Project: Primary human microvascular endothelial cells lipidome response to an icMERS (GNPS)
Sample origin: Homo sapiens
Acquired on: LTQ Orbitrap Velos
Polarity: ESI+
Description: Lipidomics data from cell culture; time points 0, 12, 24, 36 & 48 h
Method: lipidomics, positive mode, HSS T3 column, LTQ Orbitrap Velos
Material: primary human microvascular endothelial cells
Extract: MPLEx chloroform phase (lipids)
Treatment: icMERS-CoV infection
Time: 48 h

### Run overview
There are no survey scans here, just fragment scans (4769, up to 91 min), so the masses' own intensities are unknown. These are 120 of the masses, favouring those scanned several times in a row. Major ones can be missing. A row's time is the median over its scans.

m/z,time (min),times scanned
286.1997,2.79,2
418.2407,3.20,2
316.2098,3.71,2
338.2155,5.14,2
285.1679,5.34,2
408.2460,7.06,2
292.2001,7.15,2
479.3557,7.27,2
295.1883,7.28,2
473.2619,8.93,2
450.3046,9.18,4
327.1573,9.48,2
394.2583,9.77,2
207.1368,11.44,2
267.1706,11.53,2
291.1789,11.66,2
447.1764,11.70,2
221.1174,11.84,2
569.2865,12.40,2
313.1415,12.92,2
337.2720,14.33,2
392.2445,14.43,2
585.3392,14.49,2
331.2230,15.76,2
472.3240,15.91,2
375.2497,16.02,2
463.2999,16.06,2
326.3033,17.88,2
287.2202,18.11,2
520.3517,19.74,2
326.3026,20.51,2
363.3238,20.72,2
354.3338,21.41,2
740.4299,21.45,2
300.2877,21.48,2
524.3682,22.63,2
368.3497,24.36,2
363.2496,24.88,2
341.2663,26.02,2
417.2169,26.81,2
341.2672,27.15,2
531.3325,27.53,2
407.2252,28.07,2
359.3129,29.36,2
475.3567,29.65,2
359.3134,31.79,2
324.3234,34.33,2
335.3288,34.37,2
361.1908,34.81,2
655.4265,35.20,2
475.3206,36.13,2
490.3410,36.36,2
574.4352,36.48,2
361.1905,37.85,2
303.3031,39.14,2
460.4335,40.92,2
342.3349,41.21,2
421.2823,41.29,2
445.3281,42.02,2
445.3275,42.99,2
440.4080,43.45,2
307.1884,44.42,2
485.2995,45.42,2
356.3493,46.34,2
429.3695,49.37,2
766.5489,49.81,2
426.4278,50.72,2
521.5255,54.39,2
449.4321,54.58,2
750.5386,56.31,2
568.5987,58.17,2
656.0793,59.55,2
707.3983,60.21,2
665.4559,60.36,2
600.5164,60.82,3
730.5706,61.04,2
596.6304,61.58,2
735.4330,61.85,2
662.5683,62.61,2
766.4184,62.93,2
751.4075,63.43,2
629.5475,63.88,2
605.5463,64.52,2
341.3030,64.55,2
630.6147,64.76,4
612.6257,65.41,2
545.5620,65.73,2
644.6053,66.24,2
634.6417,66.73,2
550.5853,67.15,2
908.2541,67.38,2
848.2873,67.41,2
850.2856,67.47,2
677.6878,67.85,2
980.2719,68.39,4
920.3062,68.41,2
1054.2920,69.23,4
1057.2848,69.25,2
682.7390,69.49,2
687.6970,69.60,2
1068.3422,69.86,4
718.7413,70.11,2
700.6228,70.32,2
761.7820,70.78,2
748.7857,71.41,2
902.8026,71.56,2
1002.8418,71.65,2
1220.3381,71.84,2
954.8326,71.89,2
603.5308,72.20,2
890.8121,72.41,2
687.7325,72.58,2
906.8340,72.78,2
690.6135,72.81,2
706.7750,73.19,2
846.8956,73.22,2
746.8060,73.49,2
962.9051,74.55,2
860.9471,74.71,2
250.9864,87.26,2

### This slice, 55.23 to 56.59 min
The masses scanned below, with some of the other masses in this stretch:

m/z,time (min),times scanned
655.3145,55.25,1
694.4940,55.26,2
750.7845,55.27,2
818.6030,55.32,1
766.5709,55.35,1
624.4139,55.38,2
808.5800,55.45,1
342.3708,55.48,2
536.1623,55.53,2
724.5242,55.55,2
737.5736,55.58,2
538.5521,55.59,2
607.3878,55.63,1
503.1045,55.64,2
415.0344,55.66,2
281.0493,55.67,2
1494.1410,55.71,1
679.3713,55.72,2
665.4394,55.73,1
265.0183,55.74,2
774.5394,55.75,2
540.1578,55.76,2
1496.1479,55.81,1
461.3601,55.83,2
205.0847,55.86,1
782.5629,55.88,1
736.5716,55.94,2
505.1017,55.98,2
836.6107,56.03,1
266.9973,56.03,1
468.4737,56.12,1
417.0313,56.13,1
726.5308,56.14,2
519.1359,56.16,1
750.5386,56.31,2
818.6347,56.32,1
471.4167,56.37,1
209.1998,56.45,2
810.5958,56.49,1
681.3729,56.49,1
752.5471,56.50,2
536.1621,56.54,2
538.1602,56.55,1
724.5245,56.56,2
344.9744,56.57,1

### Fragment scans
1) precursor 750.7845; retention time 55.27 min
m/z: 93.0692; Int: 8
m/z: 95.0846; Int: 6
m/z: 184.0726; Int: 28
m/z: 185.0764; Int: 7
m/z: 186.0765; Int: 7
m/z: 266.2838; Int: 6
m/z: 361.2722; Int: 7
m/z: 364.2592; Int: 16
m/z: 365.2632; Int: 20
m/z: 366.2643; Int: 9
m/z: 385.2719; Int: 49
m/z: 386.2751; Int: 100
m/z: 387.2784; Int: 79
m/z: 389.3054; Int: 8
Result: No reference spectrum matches. No confident formula. Low-mass fragments fit 95.0846 C7H11+, 93.0692 C7H9+.

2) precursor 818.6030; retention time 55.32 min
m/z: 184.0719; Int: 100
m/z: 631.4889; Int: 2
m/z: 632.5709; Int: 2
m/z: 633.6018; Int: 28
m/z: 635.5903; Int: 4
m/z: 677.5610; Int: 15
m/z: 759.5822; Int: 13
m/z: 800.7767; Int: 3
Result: Peaks explained: 677.5610 C42H78O4P+, 184.0719 C5H15NO4P+. ether phosphatidylcholine; PC O-40:7; C48H84NO7P; [M+H]+.

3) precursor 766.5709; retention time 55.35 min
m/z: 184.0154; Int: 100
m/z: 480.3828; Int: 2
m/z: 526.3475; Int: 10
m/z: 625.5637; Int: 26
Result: Peaks explained: 625.5637 C39H78O3P+, 184.0154 C7H7NO3P+. Likely the lipid PC 36:3 (C44H82NO8P, [M+H-H2O]+).

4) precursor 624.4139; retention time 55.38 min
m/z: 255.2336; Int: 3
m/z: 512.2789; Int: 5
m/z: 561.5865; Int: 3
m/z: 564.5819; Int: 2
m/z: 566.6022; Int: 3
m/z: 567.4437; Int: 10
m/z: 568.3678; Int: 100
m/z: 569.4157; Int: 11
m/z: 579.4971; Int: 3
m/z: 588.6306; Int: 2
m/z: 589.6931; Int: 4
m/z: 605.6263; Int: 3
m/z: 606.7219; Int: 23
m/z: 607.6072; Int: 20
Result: Tentative composition C38H59NO4P+. This ion alone may not settle the call.

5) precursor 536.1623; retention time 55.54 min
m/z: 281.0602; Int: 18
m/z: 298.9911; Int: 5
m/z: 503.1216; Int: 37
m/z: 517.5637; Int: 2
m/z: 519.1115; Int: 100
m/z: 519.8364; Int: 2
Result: Likely siloxane background ion. A better scan would help confirm this.

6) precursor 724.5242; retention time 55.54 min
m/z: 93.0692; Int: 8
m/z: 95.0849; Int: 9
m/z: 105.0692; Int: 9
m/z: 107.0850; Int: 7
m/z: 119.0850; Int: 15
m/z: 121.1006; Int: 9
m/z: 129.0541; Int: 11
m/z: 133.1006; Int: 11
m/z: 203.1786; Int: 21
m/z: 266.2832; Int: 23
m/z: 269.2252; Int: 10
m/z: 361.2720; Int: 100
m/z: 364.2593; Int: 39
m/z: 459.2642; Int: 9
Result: Peaks explained: 364.2593 C18H39NO4P+, 361.2720 C23H37O3+, 266.2832 C18H36N+, 203.1786 C15H23+, 129.0541 C6H9O3+, 119.0850 C9H11+. Composition C41H75NO7P+; not identified further. Likely class: Glycerophospholipids.

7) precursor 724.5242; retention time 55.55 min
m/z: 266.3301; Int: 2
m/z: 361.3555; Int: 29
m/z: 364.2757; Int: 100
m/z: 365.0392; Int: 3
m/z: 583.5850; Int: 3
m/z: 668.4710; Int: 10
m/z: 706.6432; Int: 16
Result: Composition C41H75NO7P+; not identified further. Likely class: Glycerophospholipids. A better scan would help confirm this.

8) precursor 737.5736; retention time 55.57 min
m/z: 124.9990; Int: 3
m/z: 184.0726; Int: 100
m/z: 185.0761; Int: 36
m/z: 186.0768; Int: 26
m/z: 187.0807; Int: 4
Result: Tentative composition C39H82N2O8P+. A better scan would help confirm this.

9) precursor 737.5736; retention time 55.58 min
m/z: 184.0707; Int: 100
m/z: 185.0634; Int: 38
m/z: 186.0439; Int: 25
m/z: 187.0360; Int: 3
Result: Tentative composition C39H82N2O8P+. A better scan would help confirm this.

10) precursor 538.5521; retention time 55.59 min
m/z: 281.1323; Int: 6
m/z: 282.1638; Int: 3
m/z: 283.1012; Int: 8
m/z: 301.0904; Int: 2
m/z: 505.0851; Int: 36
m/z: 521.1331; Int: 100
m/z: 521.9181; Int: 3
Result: Tentative composition C35H72NO2+. Some main peaks are unassigned, so the spectrum may be mixed.

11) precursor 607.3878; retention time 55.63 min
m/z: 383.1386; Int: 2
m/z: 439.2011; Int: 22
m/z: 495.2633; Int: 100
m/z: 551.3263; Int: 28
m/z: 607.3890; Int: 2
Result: Peaks explained: 551.3263 C34H48O4P+, 495.2633 C30H40O4P+, 439.2011 C26H32O4P+. C38H56O4P+; most likely C38H55O4P as [M+H]+. No structure assigned. Likely class: Organic phosphoric acids and derivatives.
Candidates for C38H55O4P [M+H]+, with the chance of each:
CC(C)(C)c1ccc(OP(=O)(Oc2ccc(C(C)(C)C)cc2C(C)(C)C)Oc2ccc(C(C)(C)C)cc2C(C)(C)C)cc1 (in silico): 0.16
(2-tert-butylphenyl) bis(2,4-ditert-butylphenyl) phosphate, CC(C)(C)c1ccc(OP(=O)(Oc2ccccc2C(C)(C)C)Oc2ccc(C(C)(C)C)cc2C(C)(C)C)c(C(C)(C)C)c1: 0.04
something else: 0.80

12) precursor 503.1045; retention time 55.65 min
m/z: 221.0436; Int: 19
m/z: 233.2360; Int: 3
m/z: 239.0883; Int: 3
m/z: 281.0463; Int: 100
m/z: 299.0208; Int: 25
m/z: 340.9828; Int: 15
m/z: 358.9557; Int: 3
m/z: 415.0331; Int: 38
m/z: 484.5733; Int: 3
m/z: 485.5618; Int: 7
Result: Likely siloxane background ion. A better scan would help confirm this.

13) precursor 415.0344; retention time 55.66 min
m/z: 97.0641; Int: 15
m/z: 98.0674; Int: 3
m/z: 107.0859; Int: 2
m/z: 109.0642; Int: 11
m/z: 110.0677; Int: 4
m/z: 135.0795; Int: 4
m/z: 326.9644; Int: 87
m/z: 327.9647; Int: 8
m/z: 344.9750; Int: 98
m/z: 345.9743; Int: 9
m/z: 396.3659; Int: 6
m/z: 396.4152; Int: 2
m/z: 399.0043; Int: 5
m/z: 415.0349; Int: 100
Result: Likely inorganic or metal-containing ion.

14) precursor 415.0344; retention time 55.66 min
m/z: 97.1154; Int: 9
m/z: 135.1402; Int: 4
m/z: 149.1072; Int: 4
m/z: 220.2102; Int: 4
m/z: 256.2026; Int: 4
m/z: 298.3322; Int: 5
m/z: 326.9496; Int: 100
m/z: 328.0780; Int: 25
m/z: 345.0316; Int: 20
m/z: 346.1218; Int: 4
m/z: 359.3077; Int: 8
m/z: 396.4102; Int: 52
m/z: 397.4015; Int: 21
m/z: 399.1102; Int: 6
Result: Likely inorganic or metal-containing ion. A better scan would help confirm this.

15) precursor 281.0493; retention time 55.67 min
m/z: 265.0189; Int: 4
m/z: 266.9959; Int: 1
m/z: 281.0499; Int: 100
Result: Tentative composition C13H14ClN2OS+. A better scan would help confirm this.

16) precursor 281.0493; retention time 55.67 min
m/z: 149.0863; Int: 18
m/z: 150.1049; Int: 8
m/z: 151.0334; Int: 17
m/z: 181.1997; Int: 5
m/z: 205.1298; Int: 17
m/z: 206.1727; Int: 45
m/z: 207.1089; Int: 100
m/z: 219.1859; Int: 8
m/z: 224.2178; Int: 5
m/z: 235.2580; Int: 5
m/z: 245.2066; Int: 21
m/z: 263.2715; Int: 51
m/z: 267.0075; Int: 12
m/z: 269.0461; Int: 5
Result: Tentative composition C13H14ClN2OS+. A better scan would help confirm this.

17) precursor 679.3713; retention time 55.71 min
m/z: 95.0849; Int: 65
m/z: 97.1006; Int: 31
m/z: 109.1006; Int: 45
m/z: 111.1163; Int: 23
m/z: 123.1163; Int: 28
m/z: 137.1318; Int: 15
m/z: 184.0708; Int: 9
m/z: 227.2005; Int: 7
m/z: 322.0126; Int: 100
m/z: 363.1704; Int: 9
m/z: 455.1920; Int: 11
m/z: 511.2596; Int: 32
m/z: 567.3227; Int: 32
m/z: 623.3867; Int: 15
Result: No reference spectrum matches. No confident formula. Low-mass fragments fit 123.1163 C9H15+, 111.1163 C8H15+, 109.1006 C8H13+, 97.1006 C7H13+, 95.0849 C7H11+.

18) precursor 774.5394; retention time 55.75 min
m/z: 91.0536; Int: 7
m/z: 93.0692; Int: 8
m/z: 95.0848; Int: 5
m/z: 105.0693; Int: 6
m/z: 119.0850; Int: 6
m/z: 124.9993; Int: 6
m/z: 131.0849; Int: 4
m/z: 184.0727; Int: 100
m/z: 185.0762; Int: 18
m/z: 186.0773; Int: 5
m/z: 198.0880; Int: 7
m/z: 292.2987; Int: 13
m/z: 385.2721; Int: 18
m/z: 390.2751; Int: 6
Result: Assigned product ions: 385.2721 C25H37O3+, 184.0727 C5H15NO4P+. Composition C45H77NO7P+; not identified further. Likely class: Glycerophospholipids.

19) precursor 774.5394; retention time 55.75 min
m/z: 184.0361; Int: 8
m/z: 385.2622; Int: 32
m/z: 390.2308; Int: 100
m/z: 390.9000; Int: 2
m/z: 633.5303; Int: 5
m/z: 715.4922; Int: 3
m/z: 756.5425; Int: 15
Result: Composition C45H77NO7P+; not identified further. Likely class: Glycerophospholipids. A better scan would help confirm this.

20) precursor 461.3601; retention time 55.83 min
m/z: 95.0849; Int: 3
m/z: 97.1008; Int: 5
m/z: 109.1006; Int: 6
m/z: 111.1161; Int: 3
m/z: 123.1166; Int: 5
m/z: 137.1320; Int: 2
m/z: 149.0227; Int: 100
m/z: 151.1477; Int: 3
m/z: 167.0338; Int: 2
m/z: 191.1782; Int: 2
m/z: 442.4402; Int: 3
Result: Assigned product ions: 149.0227 C8H5O3+, 109.1006 C8H13+, 97.1008 C7H13+. Composition C29H49O4+; not identified further. Likely class: Benzene and substituted derivatives.

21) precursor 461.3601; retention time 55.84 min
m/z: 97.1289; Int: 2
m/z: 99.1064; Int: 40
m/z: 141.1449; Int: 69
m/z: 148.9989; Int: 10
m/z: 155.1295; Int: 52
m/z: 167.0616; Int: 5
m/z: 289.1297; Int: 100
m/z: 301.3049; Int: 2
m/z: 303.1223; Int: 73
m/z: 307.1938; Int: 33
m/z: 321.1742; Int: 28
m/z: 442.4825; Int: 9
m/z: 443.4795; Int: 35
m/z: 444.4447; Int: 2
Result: Composition C29H49O4+; not identified further. A better scan would help confirm this. Some main peaks are unassigned, so the spectrum may be mixed.

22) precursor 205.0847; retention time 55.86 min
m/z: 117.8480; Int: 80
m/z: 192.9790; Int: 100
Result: Tentative composition C12H13O3+. A better scan would help confirm this.

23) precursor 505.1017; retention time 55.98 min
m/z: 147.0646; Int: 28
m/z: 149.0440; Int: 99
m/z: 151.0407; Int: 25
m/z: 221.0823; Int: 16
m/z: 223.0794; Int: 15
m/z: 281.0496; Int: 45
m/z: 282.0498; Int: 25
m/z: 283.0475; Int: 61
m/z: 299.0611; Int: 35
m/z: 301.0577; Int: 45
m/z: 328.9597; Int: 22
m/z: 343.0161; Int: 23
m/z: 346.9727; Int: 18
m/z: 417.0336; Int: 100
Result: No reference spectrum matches. No confident formula. Low-mass fragments fit 147.0646 C6H11O4+.

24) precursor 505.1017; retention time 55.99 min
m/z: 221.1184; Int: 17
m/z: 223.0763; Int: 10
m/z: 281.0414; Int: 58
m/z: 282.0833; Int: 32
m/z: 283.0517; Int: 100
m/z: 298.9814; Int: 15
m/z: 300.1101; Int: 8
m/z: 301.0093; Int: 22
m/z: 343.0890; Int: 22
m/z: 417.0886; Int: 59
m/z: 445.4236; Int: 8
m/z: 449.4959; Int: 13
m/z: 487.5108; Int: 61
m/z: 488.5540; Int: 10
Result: Likely siloxane background ion. A better scan would help confirm this.

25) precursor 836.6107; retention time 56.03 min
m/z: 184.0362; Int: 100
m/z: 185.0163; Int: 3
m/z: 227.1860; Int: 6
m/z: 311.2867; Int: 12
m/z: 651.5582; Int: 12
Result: C48H87NO8P+; most likely C48H86NO8P as [M+H]+. No structure assigned.

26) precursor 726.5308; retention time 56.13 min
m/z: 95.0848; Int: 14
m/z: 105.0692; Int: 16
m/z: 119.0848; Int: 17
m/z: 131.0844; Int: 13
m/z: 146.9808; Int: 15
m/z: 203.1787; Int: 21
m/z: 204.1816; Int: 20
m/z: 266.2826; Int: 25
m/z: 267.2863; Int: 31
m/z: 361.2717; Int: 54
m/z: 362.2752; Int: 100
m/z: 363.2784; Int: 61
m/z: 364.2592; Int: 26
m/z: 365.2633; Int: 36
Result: Tentative composition C41H75NO7P+. What was isolated is the M+2 isotope of that ion.

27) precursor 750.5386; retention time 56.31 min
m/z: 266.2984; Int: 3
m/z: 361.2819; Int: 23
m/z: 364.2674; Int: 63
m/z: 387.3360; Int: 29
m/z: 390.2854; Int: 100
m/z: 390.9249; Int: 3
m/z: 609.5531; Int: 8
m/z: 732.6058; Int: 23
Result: Composition C43H77NO7P+; not identified further. A better scan would help confirm this.

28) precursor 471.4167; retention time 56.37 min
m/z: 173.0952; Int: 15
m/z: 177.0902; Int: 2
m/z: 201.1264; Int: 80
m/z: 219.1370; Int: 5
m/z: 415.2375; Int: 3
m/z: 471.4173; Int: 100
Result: Assigned product ions: 201.1264 C14H17O+, 173.0952 C12H13O+. Tentative composition C32H55O2+.

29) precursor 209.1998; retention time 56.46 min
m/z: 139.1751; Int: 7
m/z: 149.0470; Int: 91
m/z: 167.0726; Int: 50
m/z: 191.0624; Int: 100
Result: Composition C13H25N2+; not identified further. A better scan would help confirm this. Some main peaks are unassigned, so the spectrum may be mixed.

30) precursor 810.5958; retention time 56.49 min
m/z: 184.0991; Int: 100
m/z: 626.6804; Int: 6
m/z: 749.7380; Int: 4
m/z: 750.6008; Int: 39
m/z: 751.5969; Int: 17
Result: Tentative composition C46H85NO8P+. Some main peaks are unassigned, so the spectrum may be mixed.

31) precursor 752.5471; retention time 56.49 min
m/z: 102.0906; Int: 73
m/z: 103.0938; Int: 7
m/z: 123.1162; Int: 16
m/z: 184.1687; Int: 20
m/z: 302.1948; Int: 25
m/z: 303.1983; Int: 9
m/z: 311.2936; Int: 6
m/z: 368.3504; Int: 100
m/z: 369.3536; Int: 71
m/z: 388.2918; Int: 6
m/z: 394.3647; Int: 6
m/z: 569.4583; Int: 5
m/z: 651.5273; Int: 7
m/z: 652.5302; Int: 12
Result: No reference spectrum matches. No confident formula. Low-mass fragments fit 123.1162 C9H15+, 102.0906 C5H12NO+.

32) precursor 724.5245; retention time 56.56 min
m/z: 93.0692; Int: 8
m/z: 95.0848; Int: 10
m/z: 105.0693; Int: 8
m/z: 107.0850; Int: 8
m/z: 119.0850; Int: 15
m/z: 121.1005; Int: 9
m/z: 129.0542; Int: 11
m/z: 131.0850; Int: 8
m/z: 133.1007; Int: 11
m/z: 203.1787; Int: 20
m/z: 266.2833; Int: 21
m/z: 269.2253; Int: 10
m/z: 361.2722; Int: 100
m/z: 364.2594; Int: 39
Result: Fragment formulas: 364.2594 C18H39NO4P+, 361.2722 C23H37O3+, 266.2833 C18H36N+, 203.1787 C15H23+, 133.1007 C10H13+, 119.0850 C9H11+. Composition C41H75NO7P+; not identified further. Likely class: Glycerophospholipids.

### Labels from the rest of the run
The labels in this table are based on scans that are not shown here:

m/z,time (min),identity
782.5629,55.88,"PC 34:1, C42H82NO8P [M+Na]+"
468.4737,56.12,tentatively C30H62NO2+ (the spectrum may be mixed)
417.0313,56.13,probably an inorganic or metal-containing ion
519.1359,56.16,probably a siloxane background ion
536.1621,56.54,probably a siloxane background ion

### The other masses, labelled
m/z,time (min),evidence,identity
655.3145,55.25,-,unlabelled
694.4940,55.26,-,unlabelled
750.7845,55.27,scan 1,unlabelled
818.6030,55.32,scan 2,"PC O-40:7, C48H84NO7P [M+H]+"
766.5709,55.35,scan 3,"likely PC 36:3, C44H82NO8P [M+H-H2O]+"
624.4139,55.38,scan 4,tentatively C38H59NO4P+
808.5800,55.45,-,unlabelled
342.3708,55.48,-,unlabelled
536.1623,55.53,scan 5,probably a siloxane background ion
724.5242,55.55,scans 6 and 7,C41H75NO7P+
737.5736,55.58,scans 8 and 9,tentatively C39H82N2O8P+
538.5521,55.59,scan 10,tentatively C35H72NO2+ (the spectrum may be mixed)
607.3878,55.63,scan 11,probably C38H55O4P [M+H]+
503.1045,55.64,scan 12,probably a siloxane background ion
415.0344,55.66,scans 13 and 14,probably an inorganic or metal-containing ion
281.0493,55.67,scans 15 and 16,tentatively C13H14ClN2OS+
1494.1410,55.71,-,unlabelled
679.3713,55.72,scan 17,unlabelled
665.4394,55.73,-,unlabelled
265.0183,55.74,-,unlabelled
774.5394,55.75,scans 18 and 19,C45H77NO7P+
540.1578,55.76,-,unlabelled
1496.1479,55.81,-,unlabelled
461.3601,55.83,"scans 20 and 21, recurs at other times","C29H49O4+ (perhaps background, or a peak's tail)"
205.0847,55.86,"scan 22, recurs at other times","tentatively C12H13O3+ (perhaps background, or a peak's tail)"
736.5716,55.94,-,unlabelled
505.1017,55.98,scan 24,probably a siloxane background ion
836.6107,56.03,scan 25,probably C48H86NO8P [M+H]+
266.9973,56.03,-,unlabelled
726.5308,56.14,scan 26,perhaps an isotope peak of C41H75NO7P+
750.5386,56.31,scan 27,probably C43H77NO7P+
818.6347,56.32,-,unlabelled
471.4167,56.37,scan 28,tentatively C32H55O2+
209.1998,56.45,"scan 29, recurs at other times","probably C13H25N2+ (the spectrum may be mixed) (perhaps background, or a peak's tail)"
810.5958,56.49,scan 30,tentatively C46H85NO8P+ (the spectrum may be mixed)
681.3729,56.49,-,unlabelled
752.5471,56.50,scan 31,unlabelled
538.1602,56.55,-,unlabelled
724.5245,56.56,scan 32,C41H75NO7P+
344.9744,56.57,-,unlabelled